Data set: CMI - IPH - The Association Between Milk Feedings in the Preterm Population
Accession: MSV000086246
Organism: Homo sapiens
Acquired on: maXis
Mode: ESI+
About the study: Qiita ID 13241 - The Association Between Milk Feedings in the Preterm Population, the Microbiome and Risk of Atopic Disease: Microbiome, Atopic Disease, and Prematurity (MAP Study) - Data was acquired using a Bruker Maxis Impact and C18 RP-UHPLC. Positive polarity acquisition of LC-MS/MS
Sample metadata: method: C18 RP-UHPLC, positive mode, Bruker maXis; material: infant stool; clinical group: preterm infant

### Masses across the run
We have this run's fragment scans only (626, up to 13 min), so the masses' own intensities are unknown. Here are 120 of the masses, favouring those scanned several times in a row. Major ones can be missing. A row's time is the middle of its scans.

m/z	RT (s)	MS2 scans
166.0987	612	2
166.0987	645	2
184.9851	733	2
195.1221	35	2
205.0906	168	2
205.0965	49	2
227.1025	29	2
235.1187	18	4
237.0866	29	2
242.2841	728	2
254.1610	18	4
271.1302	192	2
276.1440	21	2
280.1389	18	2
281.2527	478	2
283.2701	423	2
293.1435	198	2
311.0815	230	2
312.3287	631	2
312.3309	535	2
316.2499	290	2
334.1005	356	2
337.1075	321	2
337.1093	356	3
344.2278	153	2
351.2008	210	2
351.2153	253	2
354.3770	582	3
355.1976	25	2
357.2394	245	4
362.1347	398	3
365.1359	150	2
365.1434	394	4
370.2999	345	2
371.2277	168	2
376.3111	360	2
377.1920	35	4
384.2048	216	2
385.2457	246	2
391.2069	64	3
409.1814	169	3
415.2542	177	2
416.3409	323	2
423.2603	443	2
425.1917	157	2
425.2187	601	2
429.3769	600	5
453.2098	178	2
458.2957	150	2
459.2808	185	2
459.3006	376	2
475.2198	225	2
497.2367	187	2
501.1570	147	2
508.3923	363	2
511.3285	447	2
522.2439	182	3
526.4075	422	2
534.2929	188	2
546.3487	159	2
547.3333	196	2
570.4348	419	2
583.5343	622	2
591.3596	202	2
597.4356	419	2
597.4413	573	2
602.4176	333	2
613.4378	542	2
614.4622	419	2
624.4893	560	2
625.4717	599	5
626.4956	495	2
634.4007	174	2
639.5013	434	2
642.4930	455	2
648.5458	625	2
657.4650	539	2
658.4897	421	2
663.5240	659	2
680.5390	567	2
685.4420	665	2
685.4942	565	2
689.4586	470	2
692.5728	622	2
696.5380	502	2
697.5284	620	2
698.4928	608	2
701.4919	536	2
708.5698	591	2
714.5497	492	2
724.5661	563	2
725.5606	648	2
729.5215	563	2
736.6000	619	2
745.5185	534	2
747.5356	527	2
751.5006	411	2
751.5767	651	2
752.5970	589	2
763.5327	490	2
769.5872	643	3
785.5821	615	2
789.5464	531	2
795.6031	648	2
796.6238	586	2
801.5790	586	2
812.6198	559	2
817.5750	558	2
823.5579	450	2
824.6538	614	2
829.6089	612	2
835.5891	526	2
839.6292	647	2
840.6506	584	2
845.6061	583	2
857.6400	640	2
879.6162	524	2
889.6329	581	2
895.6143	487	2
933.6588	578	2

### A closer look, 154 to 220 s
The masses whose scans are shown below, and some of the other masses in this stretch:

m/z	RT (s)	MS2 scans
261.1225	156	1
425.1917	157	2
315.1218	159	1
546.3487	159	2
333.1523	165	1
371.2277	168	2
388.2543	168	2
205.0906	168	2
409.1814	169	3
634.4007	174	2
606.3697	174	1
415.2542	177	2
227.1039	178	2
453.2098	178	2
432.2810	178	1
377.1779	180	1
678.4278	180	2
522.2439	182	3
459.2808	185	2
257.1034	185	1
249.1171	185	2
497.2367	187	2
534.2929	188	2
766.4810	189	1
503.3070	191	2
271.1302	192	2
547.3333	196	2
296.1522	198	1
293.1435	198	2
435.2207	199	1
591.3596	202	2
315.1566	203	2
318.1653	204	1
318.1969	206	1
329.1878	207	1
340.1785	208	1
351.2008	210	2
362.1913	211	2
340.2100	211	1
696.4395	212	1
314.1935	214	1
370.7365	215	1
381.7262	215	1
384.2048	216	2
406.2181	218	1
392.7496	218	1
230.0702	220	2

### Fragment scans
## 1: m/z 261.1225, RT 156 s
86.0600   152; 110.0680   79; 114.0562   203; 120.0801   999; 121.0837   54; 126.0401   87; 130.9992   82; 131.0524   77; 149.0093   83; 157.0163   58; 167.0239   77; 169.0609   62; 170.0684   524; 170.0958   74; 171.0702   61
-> [M+H]+ of C14H16N2O3; best candidate, uncertain: cyclo(Phe-4-Hyp), O=C1C(Cc2ccccc2)N=C(O)C2CC(O)CN12. Class: Carboxylic acids and derivatives.
Ranked candidates for C14H16N2O3 [M+H]+: cyclo(Phe-4-Hyp), O=C1C(Cc2ccccc2)N=C(O)C2CC(O)CN12: 0.69; cyclo(-L-Phe-D-6-Hyp), O=C1C(Cc2ccccc2)N=C(O)C2(O)CCCN12: 0.10; something else: 0.21
Peak assignments: 86.0600 C4H8NO+ (loss of C10H9NO2); 120.0801 C8H10N+ (loss of C6H7NO3); 169.0609 C7H9N2O3+ (loss of C7H8); 170.0684 C7H10N2O3+•; 170.0958 C12H12N+ (loss of C2H5NO3)

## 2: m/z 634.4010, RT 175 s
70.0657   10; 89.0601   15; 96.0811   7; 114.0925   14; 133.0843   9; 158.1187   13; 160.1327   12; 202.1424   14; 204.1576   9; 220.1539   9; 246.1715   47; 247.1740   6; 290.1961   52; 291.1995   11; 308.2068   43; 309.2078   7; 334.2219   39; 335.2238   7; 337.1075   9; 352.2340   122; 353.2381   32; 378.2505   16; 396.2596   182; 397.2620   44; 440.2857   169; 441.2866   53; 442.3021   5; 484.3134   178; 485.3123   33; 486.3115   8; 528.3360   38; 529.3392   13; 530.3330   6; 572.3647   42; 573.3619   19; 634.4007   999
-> Low-mass fragments fit 89.0601 C4H9O2+, 70.0657 C4H8N+.

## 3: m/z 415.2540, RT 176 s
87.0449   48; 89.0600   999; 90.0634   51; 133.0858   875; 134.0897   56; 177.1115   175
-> Nonaethylene glycol, C18H38O10, [M+H]+, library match (level 2). SMILES OCCOCCOCCOCCOCCOCCOCCOCCOCCO. Class: Organic oxygen compounds / Organooxygen compounds.
Peak assignments: 87.0449 C4H7O2+; 89.0600 C4H9O2+; 133.0858 C6H13O3+; 177.1115 C8H17O4+

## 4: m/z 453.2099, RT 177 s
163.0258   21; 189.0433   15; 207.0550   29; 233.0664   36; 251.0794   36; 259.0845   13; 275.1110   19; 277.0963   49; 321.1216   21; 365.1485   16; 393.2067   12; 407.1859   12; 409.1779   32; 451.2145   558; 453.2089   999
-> Appears at about the same time as scan 3, and together they fit one molecule, C18H38O10, as [M+H]+ there and [M+K]+ here. That would make the ion C18H38KO10+.

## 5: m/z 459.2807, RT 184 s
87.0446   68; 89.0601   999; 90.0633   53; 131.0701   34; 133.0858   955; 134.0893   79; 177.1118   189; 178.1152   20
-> C20H42O11, [M+H]+: decaethylene glycol or an isomer (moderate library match). O(CCO)CCOCCOCCOCCOCCOCCOCCOCCOCCO. (Organooxygen compounds).
Peak assignments: 87.0446 C4H7O2+; 89.0601 C4H9O2+; 131.0701 C6H11O3+; 133.0858 C6H13O3+; 177.1118 C8H17O4+

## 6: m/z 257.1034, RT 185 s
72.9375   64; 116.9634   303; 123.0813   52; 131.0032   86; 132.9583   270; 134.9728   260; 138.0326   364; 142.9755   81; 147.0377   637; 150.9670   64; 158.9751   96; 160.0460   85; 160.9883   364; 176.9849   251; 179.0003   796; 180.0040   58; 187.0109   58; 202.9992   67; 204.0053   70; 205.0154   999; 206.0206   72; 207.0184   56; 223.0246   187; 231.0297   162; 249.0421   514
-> Likely metal adduct ion.

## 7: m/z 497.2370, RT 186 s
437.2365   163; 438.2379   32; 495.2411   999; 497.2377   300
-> Elutes with scan 5, and together they fit one molecule, C20H42O11, as [M+H]+ there and [M+K]+ here. The ion is then C20H42KO11+.

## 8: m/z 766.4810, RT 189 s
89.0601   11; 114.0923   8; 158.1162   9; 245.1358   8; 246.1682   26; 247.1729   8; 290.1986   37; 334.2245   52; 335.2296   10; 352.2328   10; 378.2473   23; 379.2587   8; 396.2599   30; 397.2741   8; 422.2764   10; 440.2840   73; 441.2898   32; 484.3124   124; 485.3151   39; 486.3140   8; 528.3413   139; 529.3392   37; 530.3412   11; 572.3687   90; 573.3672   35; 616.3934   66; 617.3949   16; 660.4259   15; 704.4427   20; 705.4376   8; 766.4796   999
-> Low-mass fragments fit 114.0923 C6H12NO+, 89.0601 C4H9O2+.

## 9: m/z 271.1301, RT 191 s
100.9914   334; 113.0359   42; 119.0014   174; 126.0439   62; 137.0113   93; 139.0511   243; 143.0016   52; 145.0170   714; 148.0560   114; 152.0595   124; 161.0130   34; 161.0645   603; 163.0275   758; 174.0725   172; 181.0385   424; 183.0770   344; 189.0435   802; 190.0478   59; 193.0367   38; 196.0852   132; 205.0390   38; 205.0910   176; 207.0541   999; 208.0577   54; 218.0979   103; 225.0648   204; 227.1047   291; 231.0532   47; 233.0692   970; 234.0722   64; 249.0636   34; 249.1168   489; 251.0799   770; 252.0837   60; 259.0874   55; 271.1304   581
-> Likely calcium adduct ion: CaC9H24N2O3Na+.

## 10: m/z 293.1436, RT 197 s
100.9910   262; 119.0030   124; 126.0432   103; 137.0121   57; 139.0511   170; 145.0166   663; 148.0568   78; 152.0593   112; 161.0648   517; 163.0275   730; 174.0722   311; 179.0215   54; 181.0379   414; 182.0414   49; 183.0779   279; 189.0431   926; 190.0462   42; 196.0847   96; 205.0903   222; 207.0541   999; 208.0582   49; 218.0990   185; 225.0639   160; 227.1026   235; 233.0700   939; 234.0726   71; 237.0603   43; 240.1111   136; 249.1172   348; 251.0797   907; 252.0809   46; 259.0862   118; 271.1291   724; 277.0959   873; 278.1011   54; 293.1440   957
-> Likely calcium adduct ion: CaC15H25O3+.

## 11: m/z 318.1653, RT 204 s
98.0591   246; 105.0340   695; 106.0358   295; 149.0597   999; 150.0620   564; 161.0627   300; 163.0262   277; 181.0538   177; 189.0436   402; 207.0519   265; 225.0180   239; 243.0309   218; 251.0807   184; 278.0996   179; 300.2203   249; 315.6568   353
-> Ion formula probably C13H24N3O6+. The call may need more than this one scan.

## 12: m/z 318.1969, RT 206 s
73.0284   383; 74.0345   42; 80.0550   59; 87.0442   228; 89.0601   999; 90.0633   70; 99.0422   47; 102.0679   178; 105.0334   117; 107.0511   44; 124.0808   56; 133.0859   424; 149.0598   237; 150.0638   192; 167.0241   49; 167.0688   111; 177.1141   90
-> Low-mass fragments fit 89.0601 C4H9O2+, 87.0442 C4H7O2+, 73.0284 C3H5O2+.

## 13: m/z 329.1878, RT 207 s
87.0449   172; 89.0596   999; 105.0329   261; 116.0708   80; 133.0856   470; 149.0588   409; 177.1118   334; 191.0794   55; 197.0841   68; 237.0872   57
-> Low-mass fragments fit 116.0708 C5H10NO2+, 89.0596 C4H9O2+, 87.0449 C4H7O2+. Candidate ion formulas, none certain: C17H30O4P+, score 0.27.

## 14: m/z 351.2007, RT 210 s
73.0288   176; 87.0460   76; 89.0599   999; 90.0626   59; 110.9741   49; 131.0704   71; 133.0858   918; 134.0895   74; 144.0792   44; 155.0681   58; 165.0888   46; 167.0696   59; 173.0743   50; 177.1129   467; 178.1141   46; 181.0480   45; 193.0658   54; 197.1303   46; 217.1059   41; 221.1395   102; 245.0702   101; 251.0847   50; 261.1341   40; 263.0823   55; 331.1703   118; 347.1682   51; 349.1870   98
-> Candidate ion formulas, none certain: C16H31O8+, score 0.59. If right, neutral C16H30O8, [M+H]+. Assuming C16H31O8+: assigned product ions: 261.1341 C12H21O6+, 221.1395 C10H21O5+, 217.1059 C10H17O5+, 177.1129 C8H17O4+, 167.0696 C9H11O3+, 133.0858 C6H13O3+, 131.0704 C6H11O3+, 89.0599 C4H9O2+, 73.0288 C3H5O2+.

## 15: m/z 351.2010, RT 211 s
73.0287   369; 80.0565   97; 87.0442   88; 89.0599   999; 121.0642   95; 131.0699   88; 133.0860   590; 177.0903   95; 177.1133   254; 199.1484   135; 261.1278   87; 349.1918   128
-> Candidate ion formulas, none certain: C16H31O8+, score 0.59. If right, neutral C16H30O8, [M+H]+. Assuming C16H31O8+: assigned ions: 199.1484 C15H19+, 177.0903 C11H13O2+, 133.0860 C6H13O3+, 131.0699 C6H11O3+, 121.0642 C8H9O+, 89.0599 C4H9O2+, 87.0442 C4H7O2+, 73.0287 C3H5O2+.

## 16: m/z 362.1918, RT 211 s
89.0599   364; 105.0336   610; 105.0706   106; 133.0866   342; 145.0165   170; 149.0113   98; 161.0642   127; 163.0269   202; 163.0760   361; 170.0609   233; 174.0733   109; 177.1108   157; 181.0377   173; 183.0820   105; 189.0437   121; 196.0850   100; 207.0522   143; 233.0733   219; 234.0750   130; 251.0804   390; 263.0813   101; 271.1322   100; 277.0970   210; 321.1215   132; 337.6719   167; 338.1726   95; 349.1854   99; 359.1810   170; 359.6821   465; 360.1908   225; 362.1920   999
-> Low-mass fragments fit 133.0866 C6H13O3+, 105.0706 C8H9+, 89.0599 C4H9O2+.

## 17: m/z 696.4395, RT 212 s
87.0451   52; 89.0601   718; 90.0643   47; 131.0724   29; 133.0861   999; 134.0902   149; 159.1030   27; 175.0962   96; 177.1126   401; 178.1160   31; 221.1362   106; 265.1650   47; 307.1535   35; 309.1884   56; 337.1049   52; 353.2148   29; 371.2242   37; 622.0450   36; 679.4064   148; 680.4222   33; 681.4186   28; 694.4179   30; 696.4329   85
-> Likely HO-PEG15-OH, OCCOCCOCCOCCOCCOCCOCCOCCOCCOCCOCCOCCOCCOCCOCCO (C30H62O16, [M+NH4]+). Class: Organooxygen compounds.
Ranked candidates for C30H62O16 [M+NH4]+: HO-PEG15-OH, OCCOCCOCCOCCOCCOCCOCCOCCOCCOCCOCCOCCOCCOCCOCCO: 0.75; something else: 0.25
Peak assignments: 87.0451 C4H7O2+; 89.0601 C4H9O2+; 133.0861 C6H13O3+; 175.0962 C8H15O4+; 177.1126 C8H17O4+; 265.1650 C12H25O6+; 309.1884 C14H29O7+; 679.4064 C30H63O16+ (loss of NH3); 696.4329 precursor

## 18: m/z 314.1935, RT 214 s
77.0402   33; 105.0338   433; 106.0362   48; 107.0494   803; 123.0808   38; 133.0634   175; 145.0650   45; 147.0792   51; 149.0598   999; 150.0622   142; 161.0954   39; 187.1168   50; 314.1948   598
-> Low-mass fragments fit 107.0494 C7H7O+. Candidate ion formulas, none certain: C14H29NNaO5+, score 0.10.

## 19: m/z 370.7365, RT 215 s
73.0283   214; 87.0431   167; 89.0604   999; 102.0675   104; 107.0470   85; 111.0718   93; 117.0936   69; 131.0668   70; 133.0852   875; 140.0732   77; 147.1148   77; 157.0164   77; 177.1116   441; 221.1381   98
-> Low-mass fragments fit 89.0604 C4H9O2+, 87.0431 C4H7O2+, 73.0283 C3H5O2+.

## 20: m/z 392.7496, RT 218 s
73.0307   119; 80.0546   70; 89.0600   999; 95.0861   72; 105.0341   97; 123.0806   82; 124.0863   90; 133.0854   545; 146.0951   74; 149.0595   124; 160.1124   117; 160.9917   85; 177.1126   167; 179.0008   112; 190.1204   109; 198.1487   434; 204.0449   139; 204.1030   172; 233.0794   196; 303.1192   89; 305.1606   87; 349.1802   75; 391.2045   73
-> Low-mass fragments fit 160.1124 C11H14N+, 124.0863 C6H10N3+, 95.0861 C7H11+, 89.0600 C4H9O2+.

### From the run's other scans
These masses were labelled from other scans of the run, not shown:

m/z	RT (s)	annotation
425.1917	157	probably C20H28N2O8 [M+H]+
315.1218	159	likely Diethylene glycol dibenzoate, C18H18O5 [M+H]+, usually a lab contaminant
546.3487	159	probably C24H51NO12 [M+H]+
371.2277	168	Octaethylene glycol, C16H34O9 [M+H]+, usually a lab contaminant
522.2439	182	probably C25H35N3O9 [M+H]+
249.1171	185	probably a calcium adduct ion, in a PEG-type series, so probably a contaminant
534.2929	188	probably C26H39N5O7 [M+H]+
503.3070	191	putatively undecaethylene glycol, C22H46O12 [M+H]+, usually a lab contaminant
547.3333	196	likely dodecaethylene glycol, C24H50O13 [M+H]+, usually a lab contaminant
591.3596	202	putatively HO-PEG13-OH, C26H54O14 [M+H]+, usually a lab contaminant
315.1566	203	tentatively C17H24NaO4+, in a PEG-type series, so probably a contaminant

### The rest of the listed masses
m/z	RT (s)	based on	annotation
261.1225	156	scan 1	tentatively cyclo(Phe-4-Hyp), C14H16N2O3 [M+H]+
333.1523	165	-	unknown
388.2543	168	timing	probably [M+NH4]+ of the molecule that gives 371.2277 (Octaethylene glycol), usually a lab contaminant
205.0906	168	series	likely a PEG-type polymer or detergent, one of a series 44.026 Da apart in neutral mass
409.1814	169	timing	probably [M+K]+ of the molecule that gives 371.2277 (Octaethylene glycol), usually a lab contaminant
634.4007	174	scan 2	unknown
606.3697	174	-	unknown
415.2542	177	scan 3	putatively Nonaethylene glycol, C18H38O10 [M+H]+, usually a lab contaminant
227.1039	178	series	likely a PEG-type polymer or detergent, one of a series 44.026 Da apart in neutral mass
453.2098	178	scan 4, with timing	probably [M+K]+ of the molecule that gives 415.2542 (putatively Nonaethylene glycol), usually a lab contaminant
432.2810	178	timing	probably [M+NH4]+ of the molecule that gives 415.2542 (putatively Nonaethylene glycol), usually a lab contaminant
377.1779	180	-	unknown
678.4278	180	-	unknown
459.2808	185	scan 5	tentatively decaethylene glycol or an isomer, C20H42O11 [M+H]+, usually a lab contaminant
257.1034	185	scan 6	probably a metal adduct ion
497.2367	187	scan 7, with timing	probably [M+K]+ of the molecule that gives 459.2808 (tentatively decaethylene glycol or an isomer), usually a lab contaminant
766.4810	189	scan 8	unknown
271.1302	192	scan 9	probably a calcium adduct ion, in a PEG-type series, so probably a contaminant
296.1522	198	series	likely a PEG-type polymer or detergent, one of a series 44.026 Da apart in neutral mass
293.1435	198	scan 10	probably a calcium adduct ion, in a PEG-type series, so probably a contaminant
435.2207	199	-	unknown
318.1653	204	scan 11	tentatively C13H24N3O6+
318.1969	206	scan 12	unknown
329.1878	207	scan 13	unknown
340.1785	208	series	likely a PEG-type polymer or detergent, one of a series 44.026 Da apart in neutral mass
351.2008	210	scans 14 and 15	unknown
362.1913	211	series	likely a PEG-type polymer or detergent, one of a series 44.026 Da apart in neutral mass
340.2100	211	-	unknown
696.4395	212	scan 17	likely HO-PEG15-OH, C30H62O16 [M+NH4]+, usually a lab contaminant
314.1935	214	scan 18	unknown
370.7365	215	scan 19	unknown
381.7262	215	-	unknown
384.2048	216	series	likely a PEG-type polymer or detergent, one of a series 44.026 Da apart in neutral mass
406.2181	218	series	likely a PEG-type polymer or detergent, one of a series 44.026 Da apart in neutral mass
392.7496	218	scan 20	unknown
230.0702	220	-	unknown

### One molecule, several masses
- At 168 s, 3 masses probably come from one molecule, Octaethylene glycol (C16H34O9), usually a lab contaminant: 371.2277 [M+H]+, 388.2543 [M+NH4]+ and 409.1814 [M+K]+.
- At 177 s, 3 masses probably come from one molecule, putatively Nonaethylene glycol (C18H38O10), usually a lab contaminant: 415.2542 [M+H]+, 432.2810 [M+NH4]+ and 453.2098 [M+K]+.
- At 185 s, 2 masses probably come from one molecule, tentatively decaethylene glycol or an isomer (C20H42O11), usually a lab contaminant: 459.2808 [M+H]+ and 497.2367 [M+K]+.